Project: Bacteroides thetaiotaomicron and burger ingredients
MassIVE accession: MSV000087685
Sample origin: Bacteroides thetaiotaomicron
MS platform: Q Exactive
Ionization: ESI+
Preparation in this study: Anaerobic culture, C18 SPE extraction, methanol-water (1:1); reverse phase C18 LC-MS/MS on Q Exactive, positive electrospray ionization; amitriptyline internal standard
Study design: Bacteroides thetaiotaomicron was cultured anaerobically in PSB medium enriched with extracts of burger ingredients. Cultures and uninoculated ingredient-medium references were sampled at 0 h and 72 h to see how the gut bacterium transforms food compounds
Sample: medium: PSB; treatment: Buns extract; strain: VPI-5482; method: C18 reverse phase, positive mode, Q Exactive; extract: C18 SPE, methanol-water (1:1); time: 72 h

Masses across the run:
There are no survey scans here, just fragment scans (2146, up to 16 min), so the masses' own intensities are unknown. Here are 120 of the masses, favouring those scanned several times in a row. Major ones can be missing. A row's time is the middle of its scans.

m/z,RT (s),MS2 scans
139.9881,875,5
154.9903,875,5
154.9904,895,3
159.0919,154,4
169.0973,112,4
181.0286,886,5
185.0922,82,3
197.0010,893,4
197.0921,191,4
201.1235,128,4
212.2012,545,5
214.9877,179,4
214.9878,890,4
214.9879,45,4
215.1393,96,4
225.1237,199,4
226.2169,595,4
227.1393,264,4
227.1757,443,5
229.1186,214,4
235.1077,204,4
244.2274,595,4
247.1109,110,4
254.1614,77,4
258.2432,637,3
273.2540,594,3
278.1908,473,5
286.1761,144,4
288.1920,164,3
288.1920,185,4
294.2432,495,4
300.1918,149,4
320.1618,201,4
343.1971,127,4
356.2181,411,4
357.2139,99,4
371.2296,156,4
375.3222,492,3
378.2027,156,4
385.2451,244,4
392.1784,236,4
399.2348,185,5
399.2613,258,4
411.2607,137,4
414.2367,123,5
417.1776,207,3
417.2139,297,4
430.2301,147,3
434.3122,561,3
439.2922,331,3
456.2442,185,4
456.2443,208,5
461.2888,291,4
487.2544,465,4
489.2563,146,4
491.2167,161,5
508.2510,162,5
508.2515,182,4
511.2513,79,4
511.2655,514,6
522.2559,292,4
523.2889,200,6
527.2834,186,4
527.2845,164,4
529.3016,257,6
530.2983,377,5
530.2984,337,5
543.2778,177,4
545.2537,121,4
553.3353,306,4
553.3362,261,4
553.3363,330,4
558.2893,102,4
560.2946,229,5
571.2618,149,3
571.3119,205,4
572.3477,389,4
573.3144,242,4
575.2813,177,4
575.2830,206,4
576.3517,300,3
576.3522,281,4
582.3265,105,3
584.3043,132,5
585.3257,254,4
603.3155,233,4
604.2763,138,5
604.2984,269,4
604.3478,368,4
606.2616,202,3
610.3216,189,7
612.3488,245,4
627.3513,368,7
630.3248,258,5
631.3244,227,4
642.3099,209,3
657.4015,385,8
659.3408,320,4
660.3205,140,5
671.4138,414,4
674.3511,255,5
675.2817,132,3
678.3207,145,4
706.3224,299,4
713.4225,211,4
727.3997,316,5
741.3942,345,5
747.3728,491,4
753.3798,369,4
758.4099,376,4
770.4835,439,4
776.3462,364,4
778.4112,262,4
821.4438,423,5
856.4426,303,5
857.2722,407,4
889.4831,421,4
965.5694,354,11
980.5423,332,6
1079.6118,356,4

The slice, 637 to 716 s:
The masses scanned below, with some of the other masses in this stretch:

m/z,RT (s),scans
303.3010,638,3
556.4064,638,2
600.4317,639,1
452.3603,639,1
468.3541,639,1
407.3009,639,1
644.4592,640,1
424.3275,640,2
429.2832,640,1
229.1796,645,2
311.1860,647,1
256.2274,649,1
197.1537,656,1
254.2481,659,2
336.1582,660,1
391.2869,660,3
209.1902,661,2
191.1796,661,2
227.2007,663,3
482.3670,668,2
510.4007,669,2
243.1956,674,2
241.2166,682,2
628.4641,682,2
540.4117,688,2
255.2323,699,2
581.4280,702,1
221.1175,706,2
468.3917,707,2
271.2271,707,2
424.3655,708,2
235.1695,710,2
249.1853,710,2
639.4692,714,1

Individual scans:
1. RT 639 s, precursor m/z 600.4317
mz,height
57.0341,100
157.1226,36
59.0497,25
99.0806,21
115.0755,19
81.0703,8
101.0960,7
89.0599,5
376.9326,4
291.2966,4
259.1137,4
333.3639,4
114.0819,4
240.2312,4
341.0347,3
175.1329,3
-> C29H62NO11+; most likely C29H58O11 as [M+NH4]+. No structure assigned.
Assigned peaks:
- 57.0341 = C3H5O+
- 59.0497 = C3H7O+
- 81.0703 = C6H9+
- 89.0599 = C4H9O2+
- 99.0806 = C6H11O+
- 101.0960 = C6H13O+
- 115.0755 = C6H11O2+
- 157.1226 = C9H17O2+

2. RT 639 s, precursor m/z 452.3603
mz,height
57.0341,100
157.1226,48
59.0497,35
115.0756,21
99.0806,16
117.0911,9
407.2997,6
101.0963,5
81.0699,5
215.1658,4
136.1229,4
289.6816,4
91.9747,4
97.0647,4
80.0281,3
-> C23H50NO7+; most likely C23H46O7 as [M+NH4]+. No structure assigned. Likely class: Organooxygen compounds.
Assigned peaks:
- 57.0341 = C3H5O+
- 59.0497 = C3H7O+
- 81.0699 = C6H9+
- 99.0806 = C6H11O+
- 101.0963 = C6H13O+
- 115.0756 = C6H11O2+
- 117.0911 = C6H13O2+
- 157.1226 = C9H17O2+
- 407.2997 = C21H43O7+ (C2H7N lost)

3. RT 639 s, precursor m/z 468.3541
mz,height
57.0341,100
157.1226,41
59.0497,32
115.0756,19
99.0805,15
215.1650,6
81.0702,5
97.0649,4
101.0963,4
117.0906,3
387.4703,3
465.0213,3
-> C23H50NO8+; most likely C23H46O8 as [M+NH4]+. No structure assigned. Likely class: Organooxygen compounds.
Assigned peaks:
- 57.0341 = C3H5O+
- 59.0497 = C3H7O+
- 81.0702 = C6H9+
- 99.0805 = C6H11O+
- 115.0756 = C6H11O2+
- 157.1226 = C9H17O2+
- 215.1650 = C12H23O3+

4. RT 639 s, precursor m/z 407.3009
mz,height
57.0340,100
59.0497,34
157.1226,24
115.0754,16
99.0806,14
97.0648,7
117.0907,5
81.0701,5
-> [M+H]+ of C21H42O7; best candidate, uncertain: C=CCOCC(C)OCC(C)OCC(C)OCC(C)OCC(C)OCC(C)O.
Possible structures for C21H42O7 [M+H]+ (probability):
- 0.55 C=CCOCC(C)OCC(C)OCC(C)OCC(C)OCC(C)OCC(C)O
- 0.45 none of these
Assigned peaks:
- 57.0340 = C3H5O+
- 59.0497 = C3H7O+
- 81.0701 = C6H9+
- 97.0648 = C6H9O+
- 99.0806 = C6H11O+
- 115.0754 = C6H11O2+
- 117.0907 = C6H13O2+
- 157.1226 = C9H17O2+

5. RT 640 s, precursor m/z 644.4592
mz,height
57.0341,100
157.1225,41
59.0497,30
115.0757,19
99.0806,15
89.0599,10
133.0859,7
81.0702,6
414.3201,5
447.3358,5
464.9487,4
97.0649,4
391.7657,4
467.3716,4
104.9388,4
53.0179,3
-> C31H66NO12+; most likely C31H62O12 as [M+NH4]+. No structure assigned.
Possible structures for C31H62O12 [M+NH4]+ (probability):
- 0.10 C=CCOCC(C)OCC(C)OCC(C)OCC(C)OCC(C)OCC(C)OCCOCCOCCOCCOCCO (in silico)
- 0.90 none of these
Assigned peaks:
- 57.0341 = C3H5O+
- 59.0497 = C3H7O+
- 81.0702 = C6H9+
- 89.0599 = C4H9O2+
- 97.0649 = C6H9O+
- 99.0806 = C6H11O+
- 115.0757 = C6H11O2+
- 133.0859 = C6H13O3+
- 157.1225 = C9H17O2+
- 467.3716 = C28H51O5+

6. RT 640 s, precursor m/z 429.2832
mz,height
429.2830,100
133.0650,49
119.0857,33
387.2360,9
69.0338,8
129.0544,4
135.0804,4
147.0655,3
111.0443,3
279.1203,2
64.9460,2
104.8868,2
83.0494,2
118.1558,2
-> Elutes with scan 4, and together they fit one molecule, C21H42O7, as [M+H]+ there and [M+Na]+ here. [M+Na]+ of C21H42O7; best candidate, uncertain: C=CCOCC(C)OCC(C)OCC(C)OCC(C)OCC(C)OCC(C)O. This ion alone may not settle the call.
Assigned peaks:
- 69.0338 = C4H5O+
- 111.0443 = C6H7O2+
- 119.0857 = C9H11+
- 129.0544 = C6H9O3+
- 133.0650 = C9H9O+
- 135.0804 = C9H11O+
- 147.0655 = C6H11O4+
- 387.2360 = C18H36NaO7+ (C3H6 lost)
- 429.2830 = C21H42NaO7+ (precursor)

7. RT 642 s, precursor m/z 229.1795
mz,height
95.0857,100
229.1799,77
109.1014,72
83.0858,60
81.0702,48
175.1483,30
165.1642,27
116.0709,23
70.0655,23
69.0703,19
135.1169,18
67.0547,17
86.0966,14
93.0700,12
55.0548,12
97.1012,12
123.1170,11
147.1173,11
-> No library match. No formula scored well. Neutral losses: 3 H2O to 175.1483, CH2O2 + H2O to 165.1642. Small ions: 165.1642 C12H21+, 123.1170 C9H15+, 109.1014 C8H13+, 97.1012 C7H13+, 95.0857 C7H11+, 83.0858 C6H11+, 81.0702 C6H9+, 69.0703 C5H9+, 67.0547 C5H7+, 55.0548 C4H7+.

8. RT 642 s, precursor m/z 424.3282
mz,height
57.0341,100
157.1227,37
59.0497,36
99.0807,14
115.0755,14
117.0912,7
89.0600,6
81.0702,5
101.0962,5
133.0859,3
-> Appears at about the same time as scan 4, and together they fit one molecule, C21H42O7, as [M+H]+ there and [M+NH4]+ here. [M+NH4]+ of C21H42O7; best candidate, uncertain: C=CCOCC(C)OCC(C)OCC(C)OCC(C)OCC(C)OCC(C)O.
Possible structures for C21H42O7 [M+NH4]+ (probability):
- 0.61 C=CCOCC(C)OCC(C)OCC(C)OCC(C)OCC(C)OCC(C)O
- 0.03 C=CCOC(C)COC(C)COC(C)COC(C)COC(C)COC(C)CO (in silico)
- 0.36 none of these
Assigned peaks:
- 57.0341 = C3H5O+
- 59.0497 = C3H7O+
- 81.0702 = C6H9+
- 89.0600 = C4H9O2+
- 99.0807 = C6H11O+
- 101.0962 = C6H13O+
- 115.0755 = C6H11O2+
- 117.0912 = C6H13O2+
- 157.1227 = C9H17O2+

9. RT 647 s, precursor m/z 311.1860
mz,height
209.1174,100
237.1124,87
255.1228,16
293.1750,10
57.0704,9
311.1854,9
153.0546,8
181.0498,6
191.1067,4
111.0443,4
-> C17H27O5+; most likely C17H26O5 as [M+H]+. No structure assigned.
Assigned peaks:
- 57.0704 = C4H9+
- 111.0443 = C6H7O2+
- 153.0546 = C8H9O3+
- 181.0498 = C9H9O4+
- 191.1067 = C12H15O2+
- 209.1174 = C12H17O3+
- 237.1124 = C13H17O4+ (C4H10O lost)
- 255.1228 = C13H19O5+ (C4H8 lost)
- 293.1750 = C17H25O4+ (H2O lost)
- 311.1854 = C17H27O5+ (precursor)

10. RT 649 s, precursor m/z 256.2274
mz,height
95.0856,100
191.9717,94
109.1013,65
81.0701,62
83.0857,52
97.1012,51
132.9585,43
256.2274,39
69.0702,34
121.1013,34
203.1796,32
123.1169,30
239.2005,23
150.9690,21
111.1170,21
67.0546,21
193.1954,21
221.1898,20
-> The ion is C15H30NO2+.
Assigned peaks:
- 67.0546 = C5H7+
- 69.0702 = C5H9+
- 81.0701 = C6H9+
- 83.0857 = C6H11+
- 95.0856 = C7H11+
- 97.1012 = C7H13+
- 109.1013 = C8H13+
- 111.1170 = C8H15+
- 121.1013 = C9H13+
- 123.1169 = C9H15+
- 193.1954 = C14H25+ (CH5NO2 lost)
- 203.1796 = C15H23+ (2 H2O + NH3 lost)
- 221.1898 = C15H25O+ (H2O + NH3 lost)
- 239.2005 = C15H27O2+ (NH3 lost)
- 256.2274 = C15H30NO2+ (precursor)

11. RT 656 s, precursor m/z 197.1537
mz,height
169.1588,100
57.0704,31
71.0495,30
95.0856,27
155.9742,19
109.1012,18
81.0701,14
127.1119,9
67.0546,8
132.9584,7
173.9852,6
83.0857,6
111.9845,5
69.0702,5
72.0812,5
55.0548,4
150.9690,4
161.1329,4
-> [M+H-H2O]+ of C12H22O3; a weak lead is 5-oxododecanoic Acid, CCCCCCCC(=O)CCCC(=O)O or something close to it.
Possible structures for C12H22O3 [M+H-H2O]+ (probability):
- 0.43 5-oxododecanoic Acid, CCCCCCCC(=O)CCCC(=O)O
- 0.03 4-keto lauric acid, CCCCCCCCC(=O)CCC(=O)O
- 0.54 none of these
Assigned peaks:
- 55.0548 = C4H7+
- 57.0704 = C4H9+
- 67.0546 = C5H7+
- 69.0702 = C5H9+
- 71.0495 = C4H7O+
- 81.0701 = C6H9+
- 83.0857 = C6H11+
- 95.0856 = C7H11+
- 109.1012 = C8H13+ (C4H8O2 lost)
- 127.1119 = C8H15O+ (C4H6O lost)
- 161.1329 = C12H17+ (2 H2O lost)
- 169.1588 = C11H21O+ (CO lost)

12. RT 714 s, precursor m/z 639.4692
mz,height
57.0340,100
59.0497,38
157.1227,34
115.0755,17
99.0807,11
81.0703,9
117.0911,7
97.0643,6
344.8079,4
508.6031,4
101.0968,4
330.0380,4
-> Ion formula probably C33H67O11+. Likely class: Organooxygen compounds.
Possible structures (probability):
- 0.08 PPG (11), CC(O)COC(C)COC(C)COC(C)COC(C)COC(C)COC(C)COC(C)COC(C)COC(C)COC(C)CO as [M+H-H2O]+
- 0.06 C=CCOCC(C)OCC(C)OCC(C)OCC(C)OCC(C)OCC(C)OCC(C)OCC(C)OCC(C)OCC(C)O as [M+H]+ (in silico)
- 0.06 C=CCOC(C)COC(C)COC(C)COC(C)COC(C)COC(C)COC(C)COC(C)COC(C)COC(C)CO as [M+H]+ (in silico)
- 0.80 none of these
Assigned peaks:
- 57.0340 = C3H5O+
- 59.0497 = C3H7O+
- 81.0703 = C6H9+
- 97.0643 = C6H9O+
- 99.0807 = C6H11O+
- 115.0755 = C6H11O2+
- 117.0911 = C6H13O2+
- 157.1227 = C9H17O2+

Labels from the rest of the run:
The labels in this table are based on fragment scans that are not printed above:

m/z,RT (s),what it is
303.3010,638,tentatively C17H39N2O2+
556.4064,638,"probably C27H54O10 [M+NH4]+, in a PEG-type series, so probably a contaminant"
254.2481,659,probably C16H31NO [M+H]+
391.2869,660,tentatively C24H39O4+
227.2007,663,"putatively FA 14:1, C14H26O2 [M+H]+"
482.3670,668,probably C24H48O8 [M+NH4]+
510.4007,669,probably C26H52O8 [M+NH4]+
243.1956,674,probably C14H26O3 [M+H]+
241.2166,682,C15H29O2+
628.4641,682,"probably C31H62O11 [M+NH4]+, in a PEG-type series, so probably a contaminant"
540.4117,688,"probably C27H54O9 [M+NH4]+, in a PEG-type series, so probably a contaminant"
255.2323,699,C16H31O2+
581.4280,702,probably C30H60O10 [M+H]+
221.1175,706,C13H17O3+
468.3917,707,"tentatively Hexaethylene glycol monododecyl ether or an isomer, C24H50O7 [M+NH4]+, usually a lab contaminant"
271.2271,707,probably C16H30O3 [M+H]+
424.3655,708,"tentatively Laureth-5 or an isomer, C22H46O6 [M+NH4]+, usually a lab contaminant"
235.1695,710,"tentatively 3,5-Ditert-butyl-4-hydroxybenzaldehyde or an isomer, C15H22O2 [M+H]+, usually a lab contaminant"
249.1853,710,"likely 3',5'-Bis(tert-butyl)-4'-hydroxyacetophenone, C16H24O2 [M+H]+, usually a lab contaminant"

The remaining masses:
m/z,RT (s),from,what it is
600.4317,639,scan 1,"probably C29H58O11 [M+NH4]+, in a PEG-type series, so probably a contaminant"
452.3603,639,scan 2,probably C23H46O7 [M+NH4]+
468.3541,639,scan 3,"probably C23H46O8 [M+NH4]+, in a PEG-type series, so probably a contaminant"
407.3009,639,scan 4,"tentatively C=CCOCC(C)OCC(C)OCC(C)OCC(C)OCC(C)OCC(C)O, C21H42O7 [M+H]+, usually a lab contaminant"
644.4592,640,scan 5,"probably C31H62O12 [M+NH4]+, in a PEG-type series, so probably a contaminant"
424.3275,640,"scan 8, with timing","probably [M+NH4]+ of the molecule that gives 407.3009 (tentatively C=CCOCC(C)OCC(C)OCC(C)OCC(C)OCC(C)OCC(C)O), usually a lab contaminant"
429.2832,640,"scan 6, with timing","probably [M+Na]+ of the molecule that gives 407.3009 (tentatively C=CCOCC(C)OCC(C)OCC(C)OCC(C)OCC(C)OCC(C)O), usually a lab contaminant"
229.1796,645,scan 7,not assigned
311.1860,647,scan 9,probably C17H26O5 [M+H]+
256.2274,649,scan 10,C15H30NO2+
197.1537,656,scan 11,"tentatively 5-oxododecanoic Acid or an isomer, C12H22O3 [M+H-H2O]+"
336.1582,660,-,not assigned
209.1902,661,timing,probably [M+H-H2O]+ of the molecule that gives 227.2007 (putatively FA 14:1)
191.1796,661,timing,probably [M+H-2H2O]+ of the molecule that gives 227.2007 (putatively FA 14:1)
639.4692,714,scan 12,tentatively C33H67O11+

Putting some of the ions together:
- At 639 s, 3 masses probably come from one molecule, tentatively C=CCOCC(C)OCC(C)OCC(C)OCC(C)OCC(C)OCC(C)O (C21H42O7), usually a lab contaminant: 407.3009 [M+H]+, 429.2832 [M+Na]+ and 424.3275 [M+NH4]+.
- At 663 s, 3 masses probably come from one molecule, putatively FA 14:1 (C14H26O2): 227.2007 [M+H]+, 209.1902 [M+H-H2O]+ and 191.1796 [M+H-2H2O]+.